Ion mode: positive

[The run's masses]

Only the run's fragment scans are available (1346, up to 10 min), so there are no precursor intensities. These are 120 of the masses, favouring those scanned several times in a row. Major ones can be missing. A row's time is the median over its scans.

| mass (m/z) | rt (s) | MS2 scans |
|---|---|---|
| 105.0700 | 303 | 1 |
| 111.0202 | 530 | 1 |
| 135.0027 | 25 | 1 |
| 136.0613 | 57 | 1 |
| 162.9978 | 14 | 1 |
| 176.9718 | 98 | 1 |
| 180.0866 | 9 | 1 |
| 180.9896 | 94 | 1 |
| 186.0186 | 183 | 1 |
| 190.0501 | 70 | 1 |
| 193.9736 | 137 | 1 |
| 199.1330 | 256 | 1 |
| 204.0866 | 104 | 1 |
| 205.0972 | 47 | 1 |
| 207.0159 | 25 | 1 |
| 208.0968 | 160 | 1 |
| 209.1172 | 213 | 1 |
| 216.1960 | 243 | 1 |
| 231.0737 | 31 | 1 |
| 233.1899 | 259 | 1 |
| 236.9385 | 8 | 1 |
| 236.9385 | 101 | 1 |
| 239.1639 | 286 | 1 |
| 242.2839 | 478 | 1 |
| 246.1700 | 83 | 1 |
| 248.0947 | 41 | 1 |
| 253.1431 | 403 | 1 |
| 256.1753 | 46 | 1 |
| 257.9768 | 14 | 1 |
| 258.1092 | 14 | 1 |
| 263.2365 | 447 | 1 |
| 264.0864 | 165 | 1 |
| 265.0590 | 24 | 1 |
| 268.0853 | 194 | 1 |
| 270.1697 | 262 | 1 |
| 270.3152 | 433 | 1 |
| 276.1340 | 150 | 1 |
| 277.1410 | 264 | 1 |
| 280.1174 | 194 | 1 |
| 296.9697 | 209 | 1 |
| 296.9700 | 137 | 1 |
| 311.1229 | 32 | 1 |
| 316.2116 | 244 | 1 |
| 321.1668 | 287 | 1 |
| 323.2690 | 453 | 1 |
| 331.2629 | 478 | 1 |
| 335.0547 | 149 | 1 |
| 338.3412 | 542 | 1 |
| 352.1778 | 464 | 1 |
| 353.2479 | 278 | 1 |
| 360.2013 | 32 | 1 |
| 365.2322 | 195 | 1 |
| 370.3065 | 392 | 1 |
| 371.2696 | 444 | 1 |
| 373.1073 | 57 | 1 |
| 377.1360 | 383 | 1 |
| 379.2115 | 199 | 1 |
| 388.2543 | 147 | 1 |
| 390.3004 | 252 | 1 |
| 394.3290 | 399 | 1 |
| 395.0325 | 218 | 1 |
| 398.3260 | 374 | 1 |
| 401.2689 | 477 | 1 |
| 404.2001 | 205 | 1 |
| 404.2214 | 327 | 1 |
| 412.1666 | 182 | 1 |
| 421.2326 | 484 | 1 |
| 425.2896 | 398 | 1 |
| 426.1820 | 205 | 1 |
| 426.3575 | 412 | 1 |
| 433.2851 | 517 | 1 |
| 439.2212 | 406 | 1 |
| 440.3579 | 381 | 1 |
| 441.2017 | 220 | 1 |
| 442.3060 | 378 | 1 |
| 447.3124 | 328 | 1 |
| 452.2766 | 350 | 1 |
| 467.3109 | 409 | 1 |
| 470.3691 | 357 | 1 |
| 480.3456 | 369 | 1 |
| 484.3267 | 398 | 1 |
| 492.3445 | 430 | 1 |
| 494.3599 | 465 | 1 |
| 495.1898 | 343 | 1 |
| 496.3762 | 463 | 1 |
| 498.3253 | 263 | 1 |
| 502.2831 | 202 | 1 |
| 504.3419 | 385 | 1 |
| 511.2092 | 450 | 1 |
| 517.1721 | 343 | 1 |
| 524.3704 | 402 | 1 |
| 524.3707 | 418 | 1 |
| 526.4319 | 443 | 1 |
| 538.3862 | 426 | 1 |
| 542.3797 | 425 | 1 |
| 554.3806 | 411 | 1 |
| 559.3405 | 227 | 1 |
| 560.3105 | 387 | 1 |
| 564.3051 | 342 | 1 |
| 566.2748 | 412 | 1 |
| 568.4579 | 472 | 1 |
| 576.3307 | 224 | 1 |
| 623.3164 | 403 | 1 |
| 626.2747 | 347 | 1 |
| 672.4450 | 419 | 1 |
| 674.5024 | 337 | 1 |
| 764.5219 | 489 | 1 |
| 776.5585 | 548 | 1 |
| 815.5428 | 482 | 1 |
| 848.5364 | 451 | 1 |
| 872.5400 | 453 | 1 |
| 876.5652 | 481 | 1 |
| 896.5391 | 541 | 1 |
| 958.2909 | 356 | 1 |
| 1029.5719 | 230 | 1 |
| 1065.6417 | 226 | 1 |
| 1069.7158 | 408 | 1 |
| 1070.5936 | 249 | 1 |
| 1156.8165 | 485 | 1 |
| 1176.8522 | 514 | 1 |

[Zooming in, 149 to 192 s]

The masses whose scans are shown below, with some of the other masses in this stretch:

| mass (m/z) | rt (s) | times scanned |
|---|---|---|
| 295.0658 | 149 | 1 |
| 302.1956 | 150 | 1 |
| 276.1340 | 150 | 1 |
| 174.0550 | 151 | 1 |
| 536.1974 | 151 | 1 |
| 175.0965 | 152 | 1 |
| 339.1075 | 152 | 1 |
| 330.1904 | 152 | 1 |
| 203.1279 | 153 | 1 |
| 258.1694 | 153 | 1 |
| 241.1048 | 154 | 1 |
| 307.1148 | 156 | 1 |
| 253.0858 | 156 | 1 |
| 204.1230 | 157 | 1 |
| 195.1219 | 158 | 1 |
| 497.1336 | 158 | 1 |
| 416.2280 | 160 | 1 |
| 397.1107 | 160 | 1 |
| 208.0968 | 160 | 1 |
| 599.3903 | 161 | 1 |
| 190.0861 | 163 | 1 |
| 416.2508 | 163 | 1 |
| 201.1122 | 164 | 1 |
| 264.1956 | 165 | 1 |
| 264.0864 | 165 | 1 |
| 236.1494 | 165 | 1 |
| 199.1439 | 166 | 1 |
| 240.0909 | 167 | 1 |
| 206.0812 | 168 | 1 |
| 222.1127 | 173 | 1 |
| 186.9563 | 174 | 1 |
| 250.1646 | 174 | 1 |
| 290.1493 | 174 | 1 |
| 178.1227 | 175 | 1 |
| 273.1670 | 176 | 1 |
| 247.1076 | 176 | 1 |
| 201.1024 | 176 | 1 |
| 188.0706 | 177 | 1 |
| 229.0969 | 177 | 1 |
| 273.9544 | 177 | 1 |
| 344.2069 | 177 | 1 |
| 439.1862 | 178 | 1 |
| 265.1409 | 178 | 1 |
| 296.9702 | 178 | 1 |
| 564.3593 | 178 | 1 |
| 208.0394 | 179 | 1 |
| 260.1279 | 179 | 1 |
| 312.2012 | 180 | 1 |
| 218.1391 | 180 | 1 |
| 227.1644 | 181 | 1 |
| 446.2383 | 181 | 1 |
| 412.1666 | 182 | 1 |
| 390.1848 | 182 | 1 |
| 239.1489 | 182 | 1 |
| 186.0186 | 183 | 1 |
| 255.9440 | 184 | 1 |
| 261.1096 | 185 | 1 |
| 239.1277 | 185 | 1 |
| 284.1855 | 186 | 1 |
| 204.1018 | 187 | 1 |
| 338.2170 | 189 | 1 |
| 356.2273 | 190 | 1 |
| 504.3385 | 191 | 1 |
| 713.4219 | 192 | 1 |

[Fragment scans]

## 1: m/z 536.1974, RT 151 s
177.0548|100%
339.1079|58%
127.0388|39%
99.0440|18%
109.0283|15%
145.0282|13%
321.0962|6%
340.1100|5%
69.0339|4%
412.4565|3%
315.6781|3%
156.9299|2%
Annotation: Ion C22H34NO14+, likely [M+NH4]+ of C22H30O14; structure open.
Fragment ions: 69.0339 C4H5O+; 99.0440 C5H7O2+; 109.0283 C6H5O2+; 127.0388 C6H7O3+; 145.0282 C9H5O2+; 177.0548 C10H9O3+; 339.1079 C16H19O8+
Possible structures for C22H30O14 [M+NH4]+ (probability): COc1cc(C=CC(=O)OCC2OC(CO)(OC3OC(CO)C(O)C(O)C3O)C(O)C2O)ccc1O: 0.43; Arillatose B, COc1cc(C=CC(=O)OCC2OC(OC3(CO)OC(CO)C(O)C3O)C(O)C(O)C2O)ccc1O: 0.12; Sibiricose A5, COc1cc(C=CC(=O)OC2C(O)C(CO)OC2(CO)OC2OC(CO)C(O)C(O)C2O)ccc1O: 0.11; COc1cc(C=CC(=O)OCC2OC(OC(C(O)CO)C(O)C(O)C=O)C(O)C(O)C2O)ccc1O: 0.05; not listed: 0.29

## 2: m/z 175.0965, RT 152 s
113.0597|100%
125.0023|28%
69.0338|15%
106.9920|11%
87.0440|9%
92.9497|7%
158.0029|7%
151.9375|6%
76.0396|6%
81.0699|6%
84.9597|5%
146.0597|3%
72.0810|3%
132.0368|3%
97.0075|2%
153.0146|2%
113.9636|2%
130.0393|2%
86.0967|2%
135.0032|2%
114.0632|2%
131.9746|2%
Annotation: Ion C8H15O4+, likely [M+H]+ of C8H14O4; structure open.
Fragment ions: 69.0338 C4H5O+; 81.0699 C6H9+ (C2H6O4 lost); 87.0440 C4H7O2+ (C4H8O2 lost); 113.0597 C6H9O2+ (C2H6O2 lost)
Possible structures for C8H14O4 [M+H]+ (probability): 2-(2-hydroxyethoxy)ethyl 2-methylprop-2-enoate, C=C(C)C(=O)OCCOCCO: 0.28; 2-(2-hydroxyethoxy)ethyl (E)-but-2-enoate, CC=CC(=O)OCCOCCO: 0.05; not listed: 0.67

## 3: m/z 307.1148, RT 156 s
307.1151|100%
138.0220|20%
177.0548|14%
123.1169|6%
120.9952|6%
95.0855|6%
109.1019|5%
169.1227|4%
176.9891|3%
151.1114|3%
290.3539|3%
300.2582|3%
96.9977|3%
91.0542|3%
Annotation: Low-mass fragments fit 169.1227 C10H17O2+, 123.1169 C9H15+, 95.0855 C7H11+, 91.0542 C7H7+. Formula: undetermined. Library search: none.

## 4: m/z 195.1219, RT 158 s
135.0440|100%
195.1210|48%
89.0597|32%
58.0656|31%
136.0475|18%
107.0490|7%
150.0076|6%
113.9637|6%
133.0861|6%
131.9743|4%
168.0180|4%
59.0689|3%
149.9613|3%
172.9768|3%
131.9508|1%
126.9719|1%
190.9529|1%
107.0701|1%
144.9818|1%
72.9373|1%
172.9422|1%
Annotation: Tentative composition C8H19O5+. May be an in-source fragment.

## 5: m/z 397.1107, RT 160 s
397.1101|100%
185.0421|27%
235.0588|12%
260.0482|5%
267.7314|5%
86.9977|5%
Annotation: Ion C16H22NaO10+, likely [M+Na]+ of C16H22O10; structure open.

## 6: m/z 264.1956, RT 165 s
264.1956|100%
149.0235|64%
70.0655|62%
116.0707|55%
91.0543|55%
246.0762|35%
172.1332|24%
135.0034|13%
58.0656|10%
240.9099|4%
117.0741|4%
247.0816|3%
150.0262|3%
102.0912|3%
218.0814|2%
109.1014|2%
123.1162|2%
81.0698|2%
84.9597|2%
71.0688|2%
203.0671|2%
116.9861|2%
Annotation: Ion formula C16H26NO2+; adduct and structure open.
Fragment ions: 58.0656 C3H8N+; 70.0655 C4H8N+; 91.0543 C7H7+; 102.0912 C5H12NO+; 116.0707 C5H10NO2+; 172.1332 C9H18NO2+ (C7H8 lost); 264.1956 C16H26NO2+ precursor
Possible structures for C16H26NO2 [M]+ (probability): CCCCOC(=O)CC[N+](C)(C)Cc1ccccc1 (in silico): 0.14; CCCCOC(=O)C(C)[N+](C)(C)Cc1ccccc1 (in silico): 0.04; not listed: 0.82

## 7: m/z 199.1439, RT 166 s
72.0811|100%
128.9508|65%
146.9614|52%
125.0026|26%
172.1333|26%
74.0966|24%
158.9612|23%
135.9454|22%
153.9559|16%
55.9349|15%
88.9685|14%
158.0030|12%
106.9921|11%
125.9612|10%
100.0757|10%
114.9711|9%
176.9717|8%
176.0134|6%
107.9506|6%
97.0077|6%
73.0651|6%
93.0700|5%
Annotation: Tentative composition C10H19N2O2+. Much of the strong signal is not assigned to this ion.

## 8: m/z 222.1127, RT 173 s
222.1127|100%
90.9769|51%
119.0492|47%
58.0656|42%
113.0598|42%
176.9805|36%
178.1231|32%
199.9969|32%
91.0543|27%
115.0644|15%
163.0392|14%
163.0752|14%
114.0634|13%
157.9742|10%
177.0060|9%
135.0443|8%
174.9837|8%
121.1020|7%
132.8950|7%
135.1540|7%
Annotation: Ion C12H16NO3+, likely [M+H]+ of C12H15NO3; structure open. A better scan would help confirm this.
Fragment ions: 58.0656 C3H8N+; 91.0543 C7H7+; 113.0598 C6H9O2+; 119.0492 C8H7O+; 121.1020 C9H13+; 135.0443 C8H7O2+ (C4H9NO lost); 163.0392 C9H7O3+ (C3H9N lost); 163.0752 C10H11O2+ (C2H5NO lost); 178.1231 C11H16NO+ (CO2 lost); 222.1127 C12H16NO3+ precursor

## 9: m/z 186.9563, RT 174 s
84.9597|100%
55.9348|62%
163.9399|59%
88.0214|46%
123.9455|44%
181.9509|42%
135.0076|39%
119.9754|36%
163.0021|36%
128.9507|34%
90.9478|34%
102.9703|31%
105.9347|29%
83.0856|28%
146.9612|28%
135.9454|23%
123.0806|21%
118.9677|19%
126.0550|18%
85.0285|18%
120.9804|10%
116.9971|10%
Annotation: Likely inorganic or metal-containing ion.

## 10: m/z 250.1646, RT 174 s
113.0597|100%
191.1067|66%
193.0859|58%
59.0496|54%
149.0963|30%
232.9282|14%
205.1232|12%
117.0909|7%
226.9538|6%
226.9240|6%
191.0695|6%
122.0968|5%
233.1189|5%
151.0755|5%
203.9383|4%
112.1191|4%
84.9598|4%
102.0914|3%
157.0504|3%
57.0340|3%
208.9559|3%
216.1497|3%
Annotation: Ion C11H24NO5+, likely [M+NH4]+ of C11H20O5; structure open.
Fragment ions: 59.0496 C3H7O+; 113.0597 C6H9O2+; 117.0909 C6H13O2+; 149.0963 C10H13O+; 151.0755 C9H11O2+

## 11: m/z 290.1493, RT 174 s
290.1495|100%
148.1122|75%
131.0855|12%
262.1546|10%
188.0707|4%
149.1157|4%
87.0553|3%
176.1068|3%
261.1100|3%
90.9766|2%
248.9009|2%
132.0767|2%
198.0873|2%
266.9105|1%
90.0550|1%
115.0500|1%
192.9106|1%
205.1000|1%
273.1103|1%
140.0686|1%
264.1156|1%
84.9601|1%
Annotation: Neutral losses: CO to 262.1546. Tentative formulas, best first: C15H20N3O3+, score 0.51. If C15H20N3O3+: fragment formulas: 262.1546 C14H20N3O2+, 188.0707 C11H10NO2+, 148.1122 C10H14N+, 131.0855 C10H11+. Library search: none.

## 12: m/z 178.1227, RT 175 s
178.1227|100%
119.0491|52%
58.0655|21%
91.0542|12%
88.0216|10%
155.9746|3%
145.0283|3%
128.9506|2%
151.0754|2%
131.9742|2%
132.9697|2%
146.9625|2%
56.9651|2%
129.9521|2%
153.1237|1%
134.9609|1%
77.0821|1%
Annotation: Ion formula C11H16NO+; adduct and structure open. A better scan would help confirm this.
Fragment ions: 58.0655 C3H8N+; 91.0542 C7H7+ (C4H9NO lost); 119.0491 C8H7O+ (C3H9N lost); 178.1227 C11H16NO+ precursor
Possible structures for C11H16NO [M]+ (probability): trimethyl(phenacyl)azanium, C[N+](C)(C)CC(=O)c1ccccc1: 0.24; (2-formylphenyl)methyl-trimethylazanium, C[N+](C)(C)Cc1ccccc1C=O: 0.23; (3-formylphenyl)methyl-trimethylazanium, C[N+](C)(C)Cc1cccc(C=O)c1: 0.09; (4-formylphenyl)methyl-trimethylazanium, C[N+](C)(C)Cc1ccc(C=O)cc1: 0.05; not listed: 0.39

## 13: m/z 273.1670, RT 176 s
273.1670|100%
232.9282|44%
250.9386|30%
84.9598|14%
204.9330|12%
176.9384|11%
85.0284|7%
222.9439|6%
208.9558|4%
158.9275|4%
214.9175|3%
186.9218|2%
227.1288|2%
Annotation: Likely inorganic or metal-containing ion.

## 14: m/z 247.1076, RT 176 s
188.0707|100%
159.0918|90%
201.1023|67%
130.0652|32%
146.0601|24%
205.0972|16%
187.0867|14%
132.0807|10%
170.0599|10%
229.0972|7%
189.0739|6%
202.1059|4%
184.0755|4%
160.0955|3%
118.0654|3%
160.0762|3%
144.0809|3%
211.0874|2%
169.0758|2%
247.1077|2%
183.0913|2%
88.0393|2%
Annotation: C13H14N2O3, seen as [M+H]+. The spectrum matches N-Acetyltryptophan, CC(=O)NC(Cc1c[nH]c2ccccc12)C(=O)O (MSI level 2). Belongs to Carboxylic acids and derivatives.
Fragment ions: 88.0393 C3H6NO2+; 118.0654 C8H8N+ from *c1c[nH]c2ccccc12; 130.0652 C9H8N+ indolylmethyl (quinolinium); 132.0807 C9H10N+ from *Cc1c[nH]c2ccccc12; 144.0809 C10H10N+; 146.0601 C9H8NO+; 159.0918 C10H11N2+ tryptophan immonium; 160.0762 C10H10NO+ (C3H5NO2 lost); 169.0758 C11H9N2+ (C2H6O3 lost); 170.0599 C11H8NO+ (C2H7NO2 lost); 183.0913 C12H11N2+ (CH2O2 + H2O lost); 184.0755 C12H10NO+ (CH5NO2 lost); 187.0867 C11H11N2O+ (C2H4O2 lost); 188.0707 C11H10NO2+ from *C(Cc1c[nH]c2ccccc12)C(=O)O; 201.1023 C12H13N2O+ (CH2O2 lost); 205.0972 C11H13N2O2+ (C2H2O lost); 211.0874 C13H11N2O+ (2 H2O lost); 229.0972 C13H13N2O2+ (H2O lost); 247.1077 C13H15N2O3+ precursor

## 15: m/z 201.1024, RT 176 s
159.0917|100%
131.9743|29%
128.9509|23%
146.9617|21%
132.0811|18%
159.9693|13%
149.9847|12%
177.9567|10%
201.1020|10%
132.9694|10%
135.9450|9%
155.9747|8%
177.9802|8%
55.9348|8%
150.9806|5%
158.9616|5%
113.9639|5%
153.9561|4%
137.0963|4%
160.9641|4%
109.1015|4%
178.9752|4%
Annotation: Tentative composition C12H13N2O+.
Fragment ions: 132.0811 C9H10N+ (C3H3NO lost); 159.0917 C10H11N2+ (C2H2O lost); 201.1020 C12H13N2O+ precursor

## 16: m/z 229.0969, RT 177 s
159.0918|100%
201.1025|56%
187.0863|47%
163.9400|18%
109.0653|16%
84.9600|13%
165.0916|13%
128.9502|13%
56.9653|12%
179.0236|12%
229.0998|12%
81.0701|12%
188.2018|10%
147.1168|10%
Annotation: Elutes with scan 14, and together they fit one molecule, C13H14N2O3, as [M+H]+ there and [M+H-H2O]+ here. That would make the ion C13H13N2O2+.
Fragment ions: 81.0701 C6H9+; 109.0653 C7H9O+; 159.0918 C10H11N2+ (C3H2O2 lost); 187.0863 C11H11N2O+ (C2H2O lost); 201.1025 C12H13N2O+ (CO lost); 229.0998 C13H13N2O2+ precursor
Possible structures for C13H14N2O3 [M+H-H2O]+ (probability): N-Acetyltryptophan, CC(=O)NC(Cc1c[nH]c2ccccc12)C(=O)O: 0.27; not listed: 0.73

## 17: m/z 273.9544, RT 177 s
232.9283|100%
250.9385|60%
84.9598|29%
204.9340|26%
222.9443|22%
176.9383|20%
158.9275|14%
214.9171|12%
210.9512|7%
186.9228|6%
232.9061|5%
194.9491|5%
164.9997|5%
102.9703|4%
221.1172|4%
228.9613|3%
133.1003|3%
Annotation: Likely inorganic or metal-containing ion.

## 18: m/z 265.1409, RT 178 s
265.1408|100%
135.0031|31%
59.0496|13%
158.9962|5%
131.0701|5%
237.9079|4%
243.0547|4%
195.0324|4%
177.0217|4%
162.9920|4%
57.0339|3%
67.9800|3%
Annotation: Ion formula C13H22NaO4+; adduct and structure open. Another ion of the same compound would help confirm this.

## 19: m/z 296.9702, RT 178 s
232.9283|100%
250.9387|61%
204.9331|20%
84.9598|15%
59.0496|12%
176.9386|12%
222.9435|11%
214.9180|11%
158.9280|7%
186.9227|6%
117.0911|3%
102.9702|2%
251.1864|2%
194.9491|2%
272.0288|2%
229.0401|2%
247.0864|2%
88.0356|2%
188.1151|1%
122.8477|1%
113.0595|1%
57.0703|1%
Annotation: Likely inorganic or metal-containing ion.

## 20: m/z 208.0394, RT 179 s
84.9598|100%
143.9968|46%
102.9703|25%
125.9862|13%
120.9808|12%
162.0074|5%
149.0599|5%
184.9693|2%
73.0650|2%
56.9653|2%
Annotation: Reads as calcium adduct ion (CaC7H10N3O2+).

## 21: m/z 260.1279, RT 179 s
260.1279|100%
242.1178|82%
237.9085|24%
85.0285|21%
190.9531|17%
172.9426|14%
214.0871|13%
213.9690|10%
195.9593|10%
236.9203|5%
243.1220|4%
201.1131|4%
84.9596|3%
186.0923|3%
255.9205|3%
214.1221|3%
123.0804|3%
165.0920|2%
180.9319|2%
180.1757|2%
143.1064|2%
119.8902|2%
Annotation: Tentative composition C15H18NO3+. Another ion of the same compound would help confirm this.
Fragment ions: 85.0285 C4H5O2+; 214.0871 C13H12NO2+ (C2H6O lost); 242.1178 C15H16NO2+ (H2O lost); 260.1279 C15H18NO3+ precursor

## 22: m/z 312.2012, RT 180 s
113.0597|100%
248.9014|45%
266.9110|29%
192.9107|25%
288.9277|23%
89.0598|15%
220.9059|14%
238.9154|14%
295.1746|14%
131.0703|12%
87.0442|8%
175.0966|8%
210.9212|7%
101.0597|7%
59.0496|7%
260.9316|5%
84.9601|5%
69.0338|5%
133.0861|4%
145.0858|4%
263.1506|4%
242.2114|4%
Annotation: Tentative composition C13H30NO7+. Another ion of the same compound would help confirm this. Much of the strong signal is not assigned to this ion.

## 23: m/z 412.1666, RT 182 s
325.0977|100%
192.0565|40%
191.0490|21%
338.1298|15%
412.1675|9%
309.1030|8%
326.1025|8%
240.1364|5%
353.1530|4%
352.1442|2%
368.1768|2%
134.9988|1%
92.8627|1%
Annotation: Tentative formulas, best first: C23H27NO4P+, score 0.84. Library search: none.

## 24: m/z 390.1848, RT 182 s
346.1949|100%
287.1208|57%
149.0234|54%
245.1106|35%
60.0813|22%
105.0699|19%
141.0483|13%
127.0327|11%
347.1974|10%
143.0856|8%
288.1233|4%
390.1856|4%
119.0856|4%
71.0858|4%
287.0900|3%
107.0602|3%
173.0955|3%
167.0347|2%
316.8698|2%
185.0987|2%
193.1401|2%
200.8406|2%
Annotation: Neutral losses: CO2 to 346.1949. Low-mass fragments fit 143.0856 C11H11+, 105.0699 C8H9+, 60.0813 C3H10N+. Tentative formulas, best first: C20H28N3O3S+, score 0.48. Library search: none.

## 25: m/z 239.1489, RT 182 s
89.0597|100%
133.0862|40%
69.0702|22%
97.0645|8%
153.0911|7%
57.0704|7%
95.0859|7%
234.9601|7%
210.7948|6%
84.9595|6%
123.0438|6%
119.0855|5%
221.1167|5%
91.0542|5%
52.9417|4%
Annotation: Likely pentaethylene glycol, OCCOCCOCCOCCOCCO (C10H22O6, [M+H]+). Class: Organooxygen compounds.
Fragment ions: 57.0704 C4H9+; 69.0702 C5H9+; 89.0597 C4H9O2+ from *CCOCCO; 91.0542 C7H7+; 95.0859 C7H11+; 97.0645 C6H9O+; 119.0855 C9H11+; 123.0438 C7H7O2+; 133.0862 C6H13O3+ from *CCOCCOCCO; 153.0911 C9H13O2+
Possible structures for C10H22O6 [M+H]+ (probability): pentaethylene glycol, OCCOCCOCCOCCOCCO: 0.73; not listed: 0.27

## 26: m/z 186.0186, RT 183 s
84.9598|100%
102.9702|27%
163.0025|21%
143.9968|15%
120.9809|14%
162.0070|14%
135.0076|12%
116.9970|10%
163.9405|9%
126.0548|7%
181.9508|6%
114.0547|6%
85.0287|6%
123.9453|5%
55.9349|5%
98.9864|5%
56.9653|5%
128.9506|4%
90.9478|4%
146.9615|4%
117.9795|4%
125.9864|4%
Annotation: Reads as calcium adduct ion (CaC4H8N3O3+).

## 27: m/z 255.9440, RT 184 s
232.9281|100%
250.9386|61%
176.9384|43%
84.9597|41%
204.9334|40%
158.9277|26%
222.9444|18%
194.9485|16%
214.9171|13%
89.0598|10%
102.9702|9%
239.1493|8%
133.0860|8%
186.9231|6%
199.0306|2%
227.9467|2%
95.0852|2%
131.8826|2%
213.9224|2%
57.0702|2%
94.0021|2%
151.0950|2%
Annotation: Likely inorganic or metal-containing ion.

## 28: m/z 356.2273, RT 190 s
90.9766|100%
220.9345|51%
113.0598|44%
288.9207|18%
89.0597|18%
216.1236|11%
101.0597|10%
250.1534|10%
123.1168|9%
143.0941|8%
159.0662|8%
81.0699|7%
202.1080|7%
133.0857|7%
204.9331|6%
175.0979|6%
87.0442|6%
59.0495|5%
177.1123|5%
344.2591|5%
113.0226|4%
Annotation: Tentative composition C15H34NO8+. Another ion of the same compound would help confirm this. Much of the strong signal is not assigned to this ion.

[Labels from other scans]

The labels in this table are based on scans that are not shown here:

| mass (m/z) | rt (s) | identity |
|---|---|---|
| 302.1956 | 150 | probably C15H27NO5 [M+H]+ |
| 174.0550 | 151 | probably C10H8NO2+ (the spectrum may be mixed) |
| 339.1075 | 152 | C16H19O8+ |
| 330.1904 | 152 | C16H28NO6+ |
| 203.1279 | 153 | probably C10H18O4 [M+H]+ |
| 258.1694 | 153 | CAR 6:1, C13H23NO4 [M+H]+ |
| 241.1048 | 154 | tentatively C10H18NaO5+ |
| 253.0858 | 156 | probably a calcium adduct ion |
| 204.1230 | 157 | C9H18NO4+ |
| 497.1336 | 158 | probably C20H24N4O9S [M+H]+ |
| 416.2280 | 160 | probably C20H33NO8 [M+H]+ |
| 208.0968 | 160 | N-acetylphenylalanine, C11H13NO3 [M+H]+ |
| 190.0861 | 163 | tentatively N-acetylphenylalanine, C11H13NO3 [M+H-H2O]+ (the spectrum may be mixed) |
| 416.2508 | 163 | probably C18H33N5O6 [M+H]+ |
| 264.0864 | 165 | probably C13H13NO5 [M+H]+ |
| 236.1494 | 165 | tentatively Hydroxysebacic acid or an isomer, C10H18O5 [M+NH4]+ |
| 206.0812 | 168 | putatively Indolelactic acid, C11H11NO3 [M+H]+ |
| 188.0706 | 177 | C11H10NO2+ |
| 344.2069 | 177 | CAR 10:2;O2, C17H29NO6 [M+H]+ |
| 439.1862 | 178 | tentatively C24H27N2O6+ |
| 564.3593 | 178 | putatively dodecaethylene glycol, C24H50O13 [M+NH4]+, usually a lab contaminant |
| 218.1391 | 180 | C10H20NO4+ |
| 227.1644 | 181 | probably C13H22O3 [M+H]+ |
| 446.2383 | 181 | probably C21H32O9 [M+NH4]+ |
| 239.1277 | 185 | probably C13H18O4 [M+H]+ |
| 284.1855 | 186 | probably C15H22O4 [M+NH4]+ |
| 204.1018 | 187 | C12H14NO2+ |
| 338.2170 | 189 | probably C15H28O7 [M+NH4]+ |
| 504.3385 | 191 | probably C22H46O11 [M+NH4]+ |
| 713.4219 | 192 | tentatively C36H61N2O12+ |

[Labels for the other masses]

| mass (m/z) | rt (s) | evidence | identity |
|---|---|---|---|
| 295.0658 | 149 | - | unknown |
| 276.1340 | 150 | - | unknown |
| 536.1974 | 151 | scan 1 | probably C22H30O14 [M+NH4]+ |
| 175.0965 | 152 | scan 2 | probably C8H14O4 [M+H]+ |
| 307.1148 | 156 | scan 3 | unknown |
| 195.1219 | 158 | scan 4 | tentatively C8H19O5+ |
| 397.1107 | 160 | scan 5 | probably C16H22O10 [M+Na]+ |
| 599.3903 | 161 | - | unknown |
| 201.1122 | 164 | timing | probably [M+H-H2O]+ of the molecule that gives 236.1494 (tentatively Hydroxysebacic acid or an isomer) |
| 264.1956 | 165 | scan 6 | C16H26NO2+ |
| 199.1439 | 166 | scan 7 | tentatively C10H19N2O2+ (the spectrum may be mixed) |
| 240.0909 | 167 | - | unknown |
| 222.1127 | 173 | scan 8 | probably C12H15NO3 [M+H]+ |
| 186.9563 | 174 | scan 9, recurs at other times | probably an inorganic or metal-containing ion (perhaps background, or a peak's tail) |
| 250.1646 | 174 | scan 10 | probably C11H20O5 [M+NH4]+ |
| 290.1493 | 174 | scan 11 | unknown |
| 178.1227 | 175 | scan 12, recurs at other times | probably C11H16NO+ (perhaps background, or a peak's tail) |
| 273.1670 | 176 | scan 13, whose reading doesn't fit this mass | unknown |
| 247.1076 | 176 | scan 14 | putatively N-Acetyltryptophan, C13H14N2O3 [M+H]+ |
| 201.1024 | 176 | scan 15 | tentatively C12H13N2O+ |
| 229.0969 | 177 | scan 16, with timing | probably [M+H-H2O]+ of the molecule that gives 247.1076 (putatively N-Acetyltryptophan) |
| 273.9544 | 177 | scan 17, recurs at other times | probably an inorganic or metal-containing ion (perhaps background, or a peak's tail) |
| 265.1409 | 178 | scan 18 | probably C13H22NaO4+ |
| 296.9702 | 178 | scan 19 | probably an inorganic or metal-containing ion |
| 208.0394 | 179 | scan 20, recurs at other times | probably a calcium adduct ion (perhaps background, or a peak's tail) |
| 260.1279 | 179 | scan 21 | tentatively C15H18NO3+ |
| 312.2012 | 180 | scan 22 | tentatively C13H30NO7+ (the spectrum may be mixed) |
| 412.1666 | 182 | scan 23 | unknown |
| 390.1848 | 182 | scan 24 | unknown |
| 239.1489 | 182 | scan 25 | likely pentaethylene glycol, C10H22O6 [M+H]+, usually a lab contaminant |
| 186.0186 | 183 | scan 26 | probably a calcium adduct ion |
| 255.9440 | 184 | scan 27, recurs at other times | probably an inorganic or metal-containing ion (perhaps background, or a peak's tail) |
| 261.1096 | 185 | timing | probably [M+Na]+ of the molecule that gives 239.1277 (C13H18O4) |
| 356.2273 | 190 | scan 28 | tentatively C15H34NO8+ (the spectrum may be mixed) |

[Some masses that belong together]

- At 165 s, 2 masses probably come from one molecule, tentatively Hydroxysebacic acid or an isomer (C10H18O5): 236.1494 [M+NH4]+ and 201.1122 [M+H-H2O]+.
- At 176 s, 2 masses probably come from one molecule, putatively N-Acetyltryptophan (C13H14N2O3): 247.1076 [M+H]+ and 229.0969 [M+H-H2O]+.
- At 185 s, 2 masses probably come from one molecule, C13H18O4: 239.1277 [M+H]+ and 261.1096 [M+Na]+.